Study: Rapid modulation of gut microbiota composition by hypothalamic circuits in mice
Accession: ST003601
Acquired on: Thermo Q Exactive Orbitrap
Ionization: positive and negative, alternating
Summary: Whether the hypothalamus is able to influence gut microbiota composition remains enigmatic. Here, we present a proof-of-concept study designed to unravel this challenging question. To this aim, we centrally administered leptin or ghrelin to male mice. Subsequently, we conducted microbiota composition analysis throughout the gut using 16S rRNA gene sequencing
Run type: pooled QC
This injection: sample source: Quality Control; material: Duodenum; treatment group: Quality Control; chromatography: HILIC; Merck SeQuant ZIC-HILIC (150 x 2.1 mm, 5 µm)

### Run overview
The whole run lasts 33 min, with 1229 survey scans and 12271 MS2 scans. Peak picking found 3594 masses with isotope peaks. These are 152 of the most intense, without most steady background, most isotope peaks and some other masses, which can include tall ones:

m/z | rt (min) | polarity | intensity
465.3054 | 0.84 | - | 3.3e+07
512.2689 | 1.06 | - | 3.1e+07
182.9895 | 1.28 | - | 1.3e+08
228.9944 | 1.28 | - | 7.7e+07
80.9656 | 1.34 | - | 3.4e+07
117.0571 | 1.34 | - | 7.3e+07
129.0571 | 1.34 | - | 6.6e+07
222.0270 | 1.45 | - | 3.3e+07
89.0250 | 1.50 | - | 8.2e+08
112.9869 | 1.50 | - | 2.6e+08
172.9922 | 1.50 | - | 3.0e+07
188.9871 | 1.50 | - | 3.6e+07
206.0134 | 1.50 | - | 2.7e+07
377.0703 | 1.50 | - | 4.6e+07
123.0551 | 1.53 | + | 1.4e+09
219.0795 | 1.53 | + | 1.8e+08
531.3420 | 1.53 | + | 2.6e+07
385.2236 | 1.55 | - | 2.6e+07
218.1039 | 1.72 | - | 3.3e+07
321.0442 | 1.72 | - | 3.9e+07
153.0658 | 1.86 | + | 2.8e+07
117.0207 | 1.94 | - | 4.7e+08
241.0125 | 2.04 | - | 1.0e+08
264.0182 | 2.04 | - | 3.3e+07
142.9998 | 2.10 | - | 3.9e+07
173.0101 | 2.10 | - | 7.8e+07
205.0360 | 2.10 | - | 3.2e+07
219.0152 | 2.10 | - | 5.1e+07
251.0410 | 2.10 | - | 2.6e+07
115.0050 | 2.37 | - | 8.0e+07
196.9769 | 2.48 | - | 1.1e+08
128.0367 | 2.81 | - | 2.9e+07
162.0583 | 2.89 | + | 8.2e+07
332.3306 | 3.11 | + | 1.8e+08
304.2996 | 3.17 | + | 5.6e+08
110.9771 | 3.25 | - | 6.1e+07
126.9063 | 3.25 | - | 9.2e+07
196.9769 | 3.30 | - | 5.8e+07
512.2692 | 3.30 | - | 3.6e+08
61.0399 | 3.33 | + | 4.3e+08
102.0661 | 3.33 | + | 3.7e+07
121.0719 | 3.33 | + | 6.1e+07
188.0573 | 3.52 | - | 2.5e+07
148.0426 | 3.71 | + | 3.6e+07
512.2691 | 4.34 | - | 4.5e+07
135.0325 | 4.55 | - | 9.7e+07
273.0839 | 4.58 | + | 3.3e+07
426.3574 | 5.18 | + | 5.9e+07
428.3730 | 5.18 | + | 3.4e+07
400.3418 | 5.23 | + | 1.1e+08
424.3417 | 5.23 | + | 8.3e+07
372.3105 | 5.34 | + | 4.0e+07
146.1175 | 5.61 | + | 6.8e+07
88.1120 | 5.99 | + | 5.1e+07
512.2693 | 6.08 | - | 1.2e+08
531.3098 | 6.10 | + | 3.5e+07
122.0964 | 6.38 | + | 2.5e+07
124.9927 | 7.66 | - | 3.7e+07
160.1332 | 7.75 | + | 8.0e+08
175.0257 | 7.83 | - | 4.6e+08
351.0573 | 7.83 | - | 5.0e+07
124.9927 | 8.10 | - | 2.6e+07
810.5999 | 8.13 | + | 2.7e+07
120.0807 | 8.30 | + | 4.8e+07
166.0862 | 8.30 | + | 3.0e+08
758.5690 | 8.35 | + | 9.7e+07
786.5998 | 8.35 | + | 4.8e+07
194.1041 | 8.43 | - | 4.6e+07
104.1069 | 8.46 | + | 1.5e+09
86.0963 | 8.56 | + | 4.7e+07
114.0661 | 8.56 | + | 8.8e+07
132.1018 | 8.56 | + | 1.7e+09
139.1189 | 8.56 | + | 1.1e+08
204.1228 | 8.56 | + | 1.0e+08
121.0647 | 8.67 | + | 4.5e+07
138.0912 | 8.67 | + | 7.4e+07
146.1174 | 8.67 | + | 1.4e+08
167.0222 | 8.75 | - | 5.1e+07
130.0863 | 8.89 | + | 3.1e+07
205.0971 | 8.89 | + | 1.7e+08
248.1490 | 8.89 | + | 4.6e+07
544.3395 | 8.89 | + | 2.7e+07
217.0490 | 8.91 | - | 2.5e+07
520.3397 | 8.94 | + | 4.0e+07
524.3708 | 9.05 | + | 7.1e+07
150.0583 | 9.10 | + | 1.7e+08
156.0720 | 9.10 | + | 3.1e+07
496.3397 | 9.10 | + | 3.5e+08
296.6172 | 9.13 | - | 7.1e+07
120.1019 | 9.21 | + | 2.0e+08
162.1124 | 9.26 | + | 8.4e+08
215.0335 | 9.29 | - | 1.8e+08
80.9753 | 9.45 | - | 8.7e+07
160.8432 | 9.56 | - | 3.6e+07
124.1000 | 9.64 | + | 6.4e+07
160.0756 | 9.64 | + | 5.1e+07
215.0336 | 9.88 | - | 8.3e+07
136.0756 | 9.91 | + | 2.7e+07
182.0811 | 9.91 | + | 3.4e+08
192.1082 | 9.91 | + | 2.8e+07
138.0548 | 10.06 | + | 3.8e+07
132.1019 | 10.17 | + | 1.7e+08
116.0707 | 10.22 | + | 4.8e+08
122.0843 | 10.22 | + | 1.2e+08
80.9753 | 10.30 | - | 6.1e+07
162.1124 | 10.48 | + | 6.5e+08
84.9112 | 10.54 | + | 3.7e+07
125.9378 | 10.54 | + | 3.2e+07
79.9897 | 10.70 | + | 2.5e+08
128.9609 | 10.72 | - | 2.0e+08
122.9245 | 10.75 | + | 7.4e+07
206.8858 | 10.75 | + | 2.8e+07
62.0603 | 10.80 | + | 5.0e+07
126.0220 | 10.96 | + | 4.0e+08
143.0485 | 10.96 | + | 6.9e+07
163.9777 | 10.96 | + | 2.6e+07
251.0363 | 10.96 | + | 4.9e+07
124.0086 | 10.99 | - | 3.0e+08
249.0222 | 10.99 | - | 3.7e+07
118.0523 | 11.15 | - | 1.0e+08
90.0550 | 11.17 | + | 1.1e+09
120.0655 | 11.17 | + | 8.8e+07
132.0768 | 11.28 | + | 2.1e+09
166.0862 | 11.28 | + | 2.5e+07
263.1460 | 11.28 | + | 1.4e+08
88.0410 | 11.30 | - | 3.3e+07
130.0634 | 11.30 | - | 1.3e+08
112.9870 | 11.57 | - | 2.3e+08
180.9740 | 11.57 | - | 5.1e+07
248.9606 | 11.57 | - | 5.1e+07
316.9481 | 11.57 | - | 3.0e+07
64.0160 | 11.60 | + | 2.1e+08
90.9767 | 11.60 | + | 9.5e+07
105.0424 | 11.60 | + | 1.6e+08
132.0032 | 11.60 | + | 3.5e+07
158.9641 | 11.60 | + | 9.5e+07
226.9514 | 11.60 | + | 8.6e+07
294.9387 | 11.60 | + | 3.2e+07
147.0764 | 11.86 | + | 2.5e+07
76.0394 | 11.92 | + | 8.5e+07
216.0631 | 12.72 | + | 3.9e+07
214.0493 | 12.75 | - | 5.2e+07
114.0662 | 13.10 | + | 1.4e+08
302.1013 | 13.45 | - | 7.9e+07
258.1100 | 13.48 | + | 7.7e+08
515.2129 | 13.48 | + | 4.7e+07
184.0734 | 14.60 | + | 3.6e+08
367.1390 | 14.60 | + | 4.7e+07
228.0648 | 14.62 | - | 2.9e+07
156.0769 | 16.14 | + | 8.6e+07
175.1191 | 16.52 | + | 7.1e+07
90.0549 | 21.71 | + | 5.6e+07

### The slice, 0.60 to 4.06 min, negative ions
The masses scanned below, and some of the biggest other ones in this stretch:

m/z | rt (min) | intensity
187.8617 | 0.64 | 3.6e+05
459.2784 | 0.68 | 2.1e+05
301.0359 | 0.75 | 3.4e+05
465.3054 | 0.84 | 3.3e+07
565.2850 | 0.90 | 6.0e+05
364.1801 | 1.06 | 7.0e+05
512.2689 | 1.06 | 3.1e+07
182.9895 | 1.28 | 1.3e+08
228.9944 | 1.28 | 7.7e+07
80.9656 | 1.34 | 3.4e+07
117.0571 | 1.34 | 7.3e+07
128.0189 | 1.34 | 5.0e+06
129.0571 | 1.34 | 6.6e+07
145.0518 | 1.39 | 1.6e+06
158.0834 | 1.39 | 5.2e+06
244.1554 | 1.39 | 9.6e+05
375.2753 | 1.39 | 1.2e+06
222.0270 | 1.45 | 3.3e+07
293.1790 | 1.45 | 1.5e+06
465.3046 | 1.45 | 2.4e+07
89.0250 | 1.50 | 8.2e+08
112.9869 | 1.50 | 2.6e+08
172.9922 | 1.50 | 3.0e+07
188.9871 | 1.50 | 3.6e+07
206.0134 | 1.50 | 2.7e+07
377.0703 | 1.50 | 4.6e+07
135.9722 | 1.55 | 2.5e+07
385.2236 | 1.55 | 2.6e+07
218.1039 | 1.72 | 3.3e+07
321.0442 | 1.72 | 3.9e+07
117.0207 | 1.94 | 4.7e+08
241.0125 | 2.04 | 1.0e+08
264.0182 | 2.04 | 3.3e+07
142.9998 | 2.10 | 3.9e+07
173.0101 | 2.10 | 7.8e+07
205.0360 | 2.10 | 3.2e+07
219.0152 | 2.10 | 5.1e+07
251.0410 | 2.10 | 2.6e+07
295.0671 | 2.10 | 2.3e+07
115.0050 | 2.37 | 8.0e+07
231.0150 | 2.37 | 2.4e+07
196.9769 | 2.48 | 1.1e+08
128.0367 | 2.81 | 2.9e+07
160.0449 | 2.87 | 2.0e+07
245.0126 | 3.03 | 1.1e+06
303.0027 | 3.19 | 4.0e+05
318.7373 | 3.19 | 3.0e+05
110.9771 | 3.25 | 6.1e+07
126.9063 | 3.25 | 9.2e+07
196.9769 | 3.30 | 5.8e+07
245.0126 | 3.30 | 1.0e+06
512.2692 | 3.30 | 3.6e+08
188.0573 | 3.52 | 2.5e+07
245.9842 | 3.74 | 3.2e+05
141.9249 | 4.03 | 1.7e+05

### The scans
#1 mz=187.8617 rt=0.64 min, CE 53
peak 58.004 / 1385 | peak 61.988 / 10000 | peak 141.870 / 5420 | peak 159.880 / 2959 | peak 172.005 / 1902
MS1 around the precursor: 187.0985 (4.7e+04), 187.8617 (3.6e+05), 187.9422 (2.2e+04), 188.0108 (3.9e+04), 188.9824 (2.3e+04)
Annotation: Reads as inorganic or metal-containing ion. (p = 0.80)

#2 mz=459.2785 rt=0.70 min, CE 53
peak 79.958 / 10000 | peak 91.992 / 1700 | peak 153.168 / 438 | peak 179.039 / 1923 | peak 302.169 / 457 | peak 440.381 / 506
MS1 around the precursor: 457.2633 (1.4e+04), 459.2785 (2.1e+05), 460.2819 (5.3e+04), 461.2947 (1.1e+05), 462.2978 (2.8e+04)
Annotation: Tentative formulas, best first: C24H43O6S- 0.08.

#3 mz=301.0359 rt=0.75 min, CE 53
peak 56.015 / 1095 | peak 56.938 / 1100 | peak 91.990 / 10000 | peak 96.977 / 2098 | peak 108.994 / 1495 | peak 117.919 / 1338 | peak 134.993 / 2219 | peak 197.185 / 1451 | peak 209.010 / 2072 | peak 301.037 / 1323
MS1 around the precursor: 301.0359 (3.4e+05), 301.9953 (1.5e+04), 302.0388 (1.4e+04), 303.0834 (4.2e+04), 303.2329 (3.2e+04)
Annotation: Tentative formulas, best first: C15H9O7- 0.25; C7H15N2O7P2- 0.16.

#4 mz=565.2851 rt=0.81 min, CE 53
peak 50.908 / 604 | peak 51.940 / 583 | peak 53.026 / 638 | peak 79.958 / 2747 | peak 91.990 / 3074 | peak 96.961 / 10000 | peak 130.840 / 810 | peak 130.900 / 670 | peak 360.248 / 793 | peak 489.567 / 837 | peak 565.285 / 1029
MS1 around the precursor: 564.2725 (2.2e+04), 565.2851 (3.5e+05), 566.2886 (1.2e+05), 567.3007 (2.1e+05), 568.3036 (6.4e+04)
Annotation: Ion formula probably C30H45O8S-. (p = 0.59).
Peaks:
  565.285 C30H45O8S- precursor
  96.961 HO4S-

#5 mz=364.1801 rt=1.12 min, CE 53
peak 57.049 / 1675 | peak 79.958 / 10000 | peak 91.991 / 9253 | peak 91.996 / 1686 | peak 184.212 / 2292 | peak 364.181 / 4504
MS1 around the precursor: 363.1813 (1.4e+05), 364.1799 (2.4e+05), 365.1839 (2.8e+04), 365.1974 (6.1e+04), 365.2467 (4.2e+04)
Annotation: Tentative formulas, best first: C16H30NO6S- 0.65. If right, neutral C16H31NO6S, [M-H]-.

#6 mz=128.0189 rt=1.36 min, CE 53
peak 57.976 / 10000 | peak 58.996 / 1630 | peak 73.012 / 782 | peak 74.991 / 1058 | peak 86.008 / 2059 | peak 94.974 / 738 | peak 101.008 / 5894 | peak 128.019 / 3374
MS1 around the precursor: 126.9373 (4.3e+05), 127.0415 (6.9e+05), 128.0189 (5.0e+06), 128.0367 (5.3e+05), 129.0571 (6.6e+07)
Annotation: Mass differences fit HCN to 101.008, C2H2O to 86.008.

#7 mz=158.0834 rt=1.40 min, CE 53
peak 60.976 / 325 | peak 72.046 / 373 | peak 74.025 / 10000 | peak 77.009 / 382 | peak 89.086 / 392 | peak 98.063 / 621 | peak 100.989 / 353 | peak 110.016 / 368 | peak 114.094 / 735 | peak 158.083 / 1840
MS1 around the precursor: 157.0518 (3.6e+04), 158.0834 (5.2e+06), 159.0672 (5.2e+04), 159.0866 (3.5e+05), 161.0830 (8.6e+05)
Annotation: Ion formula probably C7H12NO3-. (p = 0.84).
Peaks:
  158.083 C7H12NO3- precursor
  74.025 C2H4NO2-
Chance of each structure for C7H13NO3 [M-H]-:
  Isovalerylglycine, CC(C)CC(=O)NCC(=O)O (16%)
  2-methylbutyrylglycine, CCC(C)C(=O)NCC(=O)O (10%)
  other (74%)

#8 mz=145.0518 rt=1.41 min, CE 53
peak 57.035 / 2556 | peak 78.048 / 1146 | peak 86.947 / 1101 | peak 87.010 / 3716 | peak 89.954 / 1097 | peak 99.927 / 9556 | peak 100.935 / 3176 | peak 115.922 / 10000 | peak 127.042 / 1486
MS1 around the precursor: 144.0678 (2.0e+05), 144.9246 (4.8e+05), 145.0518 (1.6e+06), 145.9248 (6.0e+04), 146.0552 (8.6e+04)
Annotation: Mass differences fit H2O to 127.042. Low-mass fragments fit 57.035 C3H5O-.

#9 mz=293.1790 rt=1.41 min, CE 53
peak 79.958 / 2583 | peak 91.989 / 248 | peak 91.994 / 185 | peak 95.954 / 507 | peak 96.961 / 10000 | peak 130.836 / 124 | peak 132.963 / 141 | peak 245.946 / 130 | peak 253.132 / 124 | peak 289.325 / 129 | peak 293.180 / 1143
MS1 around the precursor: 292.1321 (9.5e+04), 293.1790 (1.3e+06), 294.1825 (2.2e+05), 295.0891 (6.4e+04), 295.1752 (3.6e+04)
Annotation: Ion formula probably C14H29O4S-. This ion alone may not settle the call. (p = 0.58).
Peaks:
  293.180 C14H29O4S- precursor
  96.961 HO4S-

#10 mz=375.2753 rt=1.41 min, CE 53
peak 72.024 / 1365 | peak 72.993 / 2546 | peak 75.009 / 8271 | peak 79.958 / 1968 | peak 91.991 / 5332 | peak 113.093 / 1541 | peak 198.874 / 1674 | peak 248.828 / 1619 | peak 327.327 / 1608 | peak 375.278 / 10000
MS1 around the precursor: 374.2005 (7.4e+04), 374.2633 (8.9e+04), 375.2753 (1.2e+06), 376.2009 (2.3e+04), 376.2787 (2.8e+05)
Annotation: Ion formula probably C20H39O6-. A better scan would help confirm this. (p = 0.89).
Peaks:
  375.278 C20H39O6- precursor
  75.009 C2H3O3-
  72.993 C2HO3-

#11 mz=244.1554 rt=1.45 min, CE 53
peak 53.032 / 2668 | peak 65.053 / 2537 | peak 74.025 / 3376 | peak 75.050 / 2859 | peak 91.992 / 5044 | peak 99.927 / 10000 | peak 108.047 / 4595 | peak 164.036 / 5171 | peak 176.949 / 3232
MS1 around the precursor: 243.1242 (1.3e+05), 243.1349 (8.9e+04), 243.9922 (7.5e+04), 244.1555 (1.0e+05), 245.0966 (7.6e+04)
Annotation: Composition C12H22NO4-; not identified further. A better scan would help confirm this. Some main peaks are unassigned, so the spectrum may be mixed.

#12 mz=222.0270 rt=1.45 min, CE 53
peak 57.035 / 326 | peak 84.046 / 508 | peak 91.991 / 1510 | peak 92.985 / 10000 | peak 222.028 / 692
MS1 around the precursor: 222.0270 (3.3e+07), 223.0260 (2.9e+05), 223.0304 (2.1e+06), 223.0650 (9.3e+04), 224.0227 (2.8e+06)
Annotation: Likely formula C7H13NO3S2 ([M-H]-, ion C7H12NO3S2-). (p = 0.83). Class: Carboxylic acids and derivatives.
Peaks:
  222.028 C7H12NO3S2- precursor
  92.985 C2H5S2-
  84.046 C4H6NO-
Chance of each structure for C7H13NO3S2 [M-H]-:
  2-acetamido-3-(methylsulfanylmethylsulfanyl)propanoic acid, CSCSCC(NC(C)=O)C(=O)O (48%)
  CCSSCC(NC(C)=O)C(=O)O (in silico) (3%)
  other (49%)

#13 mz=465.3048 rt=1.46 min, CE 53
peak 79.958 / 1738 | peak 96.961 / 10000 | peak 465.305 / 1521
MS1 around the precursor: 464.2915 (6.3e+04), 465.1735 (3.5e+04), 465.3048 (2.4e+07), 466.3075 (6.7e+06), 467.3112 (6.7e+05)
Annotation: [M-H]- of C27H46O4S; probably cholesterol sulfate, CC(C)CCCC(C)C1CCC2C3CC=C4CC(OS(=O)(=O)O)CCC4(C)C3CCC12C or a near isomer. A better scan would help confirm this. (p = 0.79).
Peaks:
  465.305 C27H45O4S- precursor
  96.961 HO4S-
Chance of each structure for C27H46O4S [M-H]-:
  cholesterol sulfate, CC(C)CCCC(C)C1CCC2C3CC=C4CC(OS(=O)(=O)O)CCC4(C)C3CCC12C (42%)
  other (58%)

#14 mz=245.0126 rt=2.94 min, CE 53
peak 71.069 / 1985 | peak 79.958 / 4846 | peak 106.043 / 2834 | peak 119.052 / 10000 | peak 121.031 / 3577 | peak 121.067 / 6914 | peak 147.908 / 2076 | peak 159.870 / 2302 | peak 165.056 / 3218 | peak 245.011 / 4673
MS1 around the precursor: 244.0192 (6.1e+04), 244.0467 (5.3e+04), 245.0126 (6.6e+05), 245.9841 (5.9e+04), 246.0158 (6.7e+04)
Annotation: Composition C9H9O6S-; not identified further. A better scan would help confirm this.

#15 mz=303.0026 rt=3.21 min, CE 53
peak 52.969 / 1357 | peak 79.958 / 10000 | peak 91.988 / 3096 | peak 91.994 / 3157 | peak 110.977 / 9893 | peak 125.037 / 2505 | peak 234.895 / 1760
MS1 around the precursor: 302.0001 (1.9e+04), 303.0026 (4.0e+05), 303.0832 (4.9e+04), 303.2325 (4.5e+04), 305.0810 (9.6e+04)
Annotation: Reads as inorganic or metal-containing ion. (p = 0.80)

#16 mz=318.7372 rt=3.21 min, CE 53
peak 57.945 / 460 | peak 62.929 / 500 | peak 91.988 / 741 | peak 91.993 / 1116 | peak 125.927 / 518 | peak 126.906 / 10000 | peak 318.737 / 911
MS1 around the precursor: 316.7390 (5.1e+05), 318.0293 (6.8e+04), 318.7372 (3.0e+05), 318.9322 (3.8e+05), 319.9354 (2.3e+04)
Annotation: Reads as inorganic or metal-containing ion. (p = 0.65) The spectrum may be mixed.

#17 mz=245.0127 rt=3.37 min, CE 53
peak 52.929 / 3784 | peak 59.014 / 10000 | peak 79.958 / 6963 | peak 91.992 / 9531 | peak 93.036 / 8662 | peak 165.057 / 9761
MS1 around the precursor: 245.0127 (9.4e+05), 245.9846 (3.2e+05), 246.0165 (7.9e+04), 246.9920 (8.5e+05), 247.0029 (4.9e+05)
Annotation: Tentatively 3-[4-(sulfooxy)phenyl]propanoic acid, O=C(O)CCc1ccc(OS(=O)(=O)O)cc1 (C9H10O6S, [M-H]-). (p = 0.58). Class: Phenylpropanoic acids.
Peaks:
  93.036 C6H5O-
  59.014 C2H3O2-
Chance of each structure for C9H10O6S [M-H]-:
  3-[4-(sulfooxy)phenyl]propanoic acid, O=C(O)CCc1ccc(OS(=O)(=O)O)cc1 (58%)
  other (42%)

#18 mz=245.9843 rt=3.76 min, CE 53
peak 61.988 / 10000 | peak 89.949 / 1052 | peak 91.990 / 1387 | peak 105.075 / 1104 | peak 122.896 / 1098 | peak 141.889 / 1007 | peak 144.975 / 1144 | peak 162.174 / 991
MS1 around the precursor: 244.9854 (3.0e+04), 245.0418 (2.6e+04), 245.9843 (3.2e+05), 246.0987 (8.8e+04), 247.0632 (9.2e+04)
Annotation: Tentative formulas, best first: C4H9NO7PS- 0.12.

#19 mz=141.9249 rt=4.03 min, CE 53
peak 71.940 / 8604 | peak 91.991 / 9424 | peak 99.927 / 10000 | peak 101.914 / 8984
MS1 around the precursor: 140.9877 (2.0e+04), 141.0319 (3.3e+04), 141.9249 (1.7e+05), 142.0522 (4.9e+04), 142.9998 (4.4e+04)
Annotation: Reads as inorganic or metal-containing ion. (p = 0.65)

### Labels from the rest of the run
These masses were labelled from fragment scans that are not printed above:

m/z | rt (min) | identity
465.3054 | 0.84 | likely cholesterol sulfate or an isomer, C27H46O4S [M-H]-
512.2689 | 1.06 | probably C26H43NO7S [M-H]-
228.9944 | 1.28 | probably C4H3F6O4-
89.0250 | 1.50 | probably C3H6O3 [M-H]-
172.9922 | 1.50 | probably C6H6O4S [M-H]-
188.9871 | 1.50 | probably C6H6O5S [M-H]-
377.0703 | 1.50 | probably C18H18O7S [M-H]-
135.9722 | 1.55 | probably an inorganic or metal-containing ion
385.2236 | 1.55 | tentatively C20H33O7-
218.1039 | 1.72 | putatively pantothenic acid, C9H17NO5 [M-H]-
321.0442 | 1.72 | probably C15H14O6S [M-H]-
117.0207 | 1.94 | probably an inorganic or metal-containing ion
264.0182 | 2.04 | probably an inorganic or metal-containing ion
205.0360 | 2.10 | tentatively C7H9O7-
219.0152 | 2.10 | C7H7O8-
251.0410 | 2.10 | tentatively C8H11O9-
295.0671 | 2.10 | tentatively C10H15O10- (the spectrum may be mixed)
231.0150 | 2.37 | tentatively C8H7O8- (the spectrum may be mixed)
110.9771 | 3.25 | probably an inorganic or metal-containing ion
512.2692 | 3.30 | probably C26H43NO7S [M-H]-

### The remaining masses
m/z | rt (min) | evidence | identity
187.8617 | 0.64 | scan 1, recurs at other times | probably an inorganic or metal-containing ion (perhaps background, or a peak's tail)
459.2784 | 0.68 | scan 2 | unknown
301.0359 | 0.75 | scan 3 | unknown
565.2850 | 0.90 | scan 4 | tentatively C30H45O8S-
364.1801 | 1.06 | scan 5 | unknown
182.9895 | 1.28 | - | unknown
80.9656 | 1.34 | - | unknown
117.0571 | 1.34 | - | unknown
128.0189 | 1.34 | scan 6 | unknown
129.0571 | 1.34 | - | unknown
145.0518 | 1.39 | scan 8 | unknown
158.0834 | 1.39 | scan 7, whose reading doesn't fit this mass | unknown
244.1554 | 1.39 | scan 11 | probably C12H22NO4- (the spectrum may be mixed)
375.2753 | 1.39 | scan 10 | tentatively C20H39O6-
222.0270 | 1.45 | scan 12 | probably C7H13NO3S2 [M-H]-
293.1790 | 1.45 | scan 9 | tentatively C14H29O4S-
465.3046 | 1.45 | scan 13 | likely cholesterol sulfate or an isomer, C27H46O4S [M-H]-
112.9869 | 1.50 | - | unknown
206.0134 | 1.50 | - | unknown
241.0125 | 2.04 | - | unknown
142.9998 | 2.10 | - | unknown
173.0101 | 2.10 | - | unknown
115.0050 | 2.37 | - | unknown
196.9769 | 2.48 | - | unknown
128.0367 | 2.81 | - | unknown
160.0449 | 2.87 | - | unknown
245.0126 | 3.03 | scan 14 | probably C9H9O6S-
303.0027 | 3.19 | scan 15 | probably an inorganic or metal-containing ion
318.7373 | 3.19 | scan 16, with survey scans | probably an isotope peak of 316.7391
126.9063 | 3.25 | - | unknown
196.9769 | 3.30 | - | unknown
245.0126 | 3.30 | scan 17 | tentatively 3-[4-(sulfooxy)phenyl]propanoic acid, C9H10O6S [M-H]-
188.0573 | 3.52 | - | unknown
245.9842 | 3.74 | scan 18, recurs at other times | unknown (perhaps background, or a peak's tail)
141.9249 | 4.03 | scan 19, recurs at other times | probably an inorganic or metal-containing ion (perhaps background, or a peak's tail)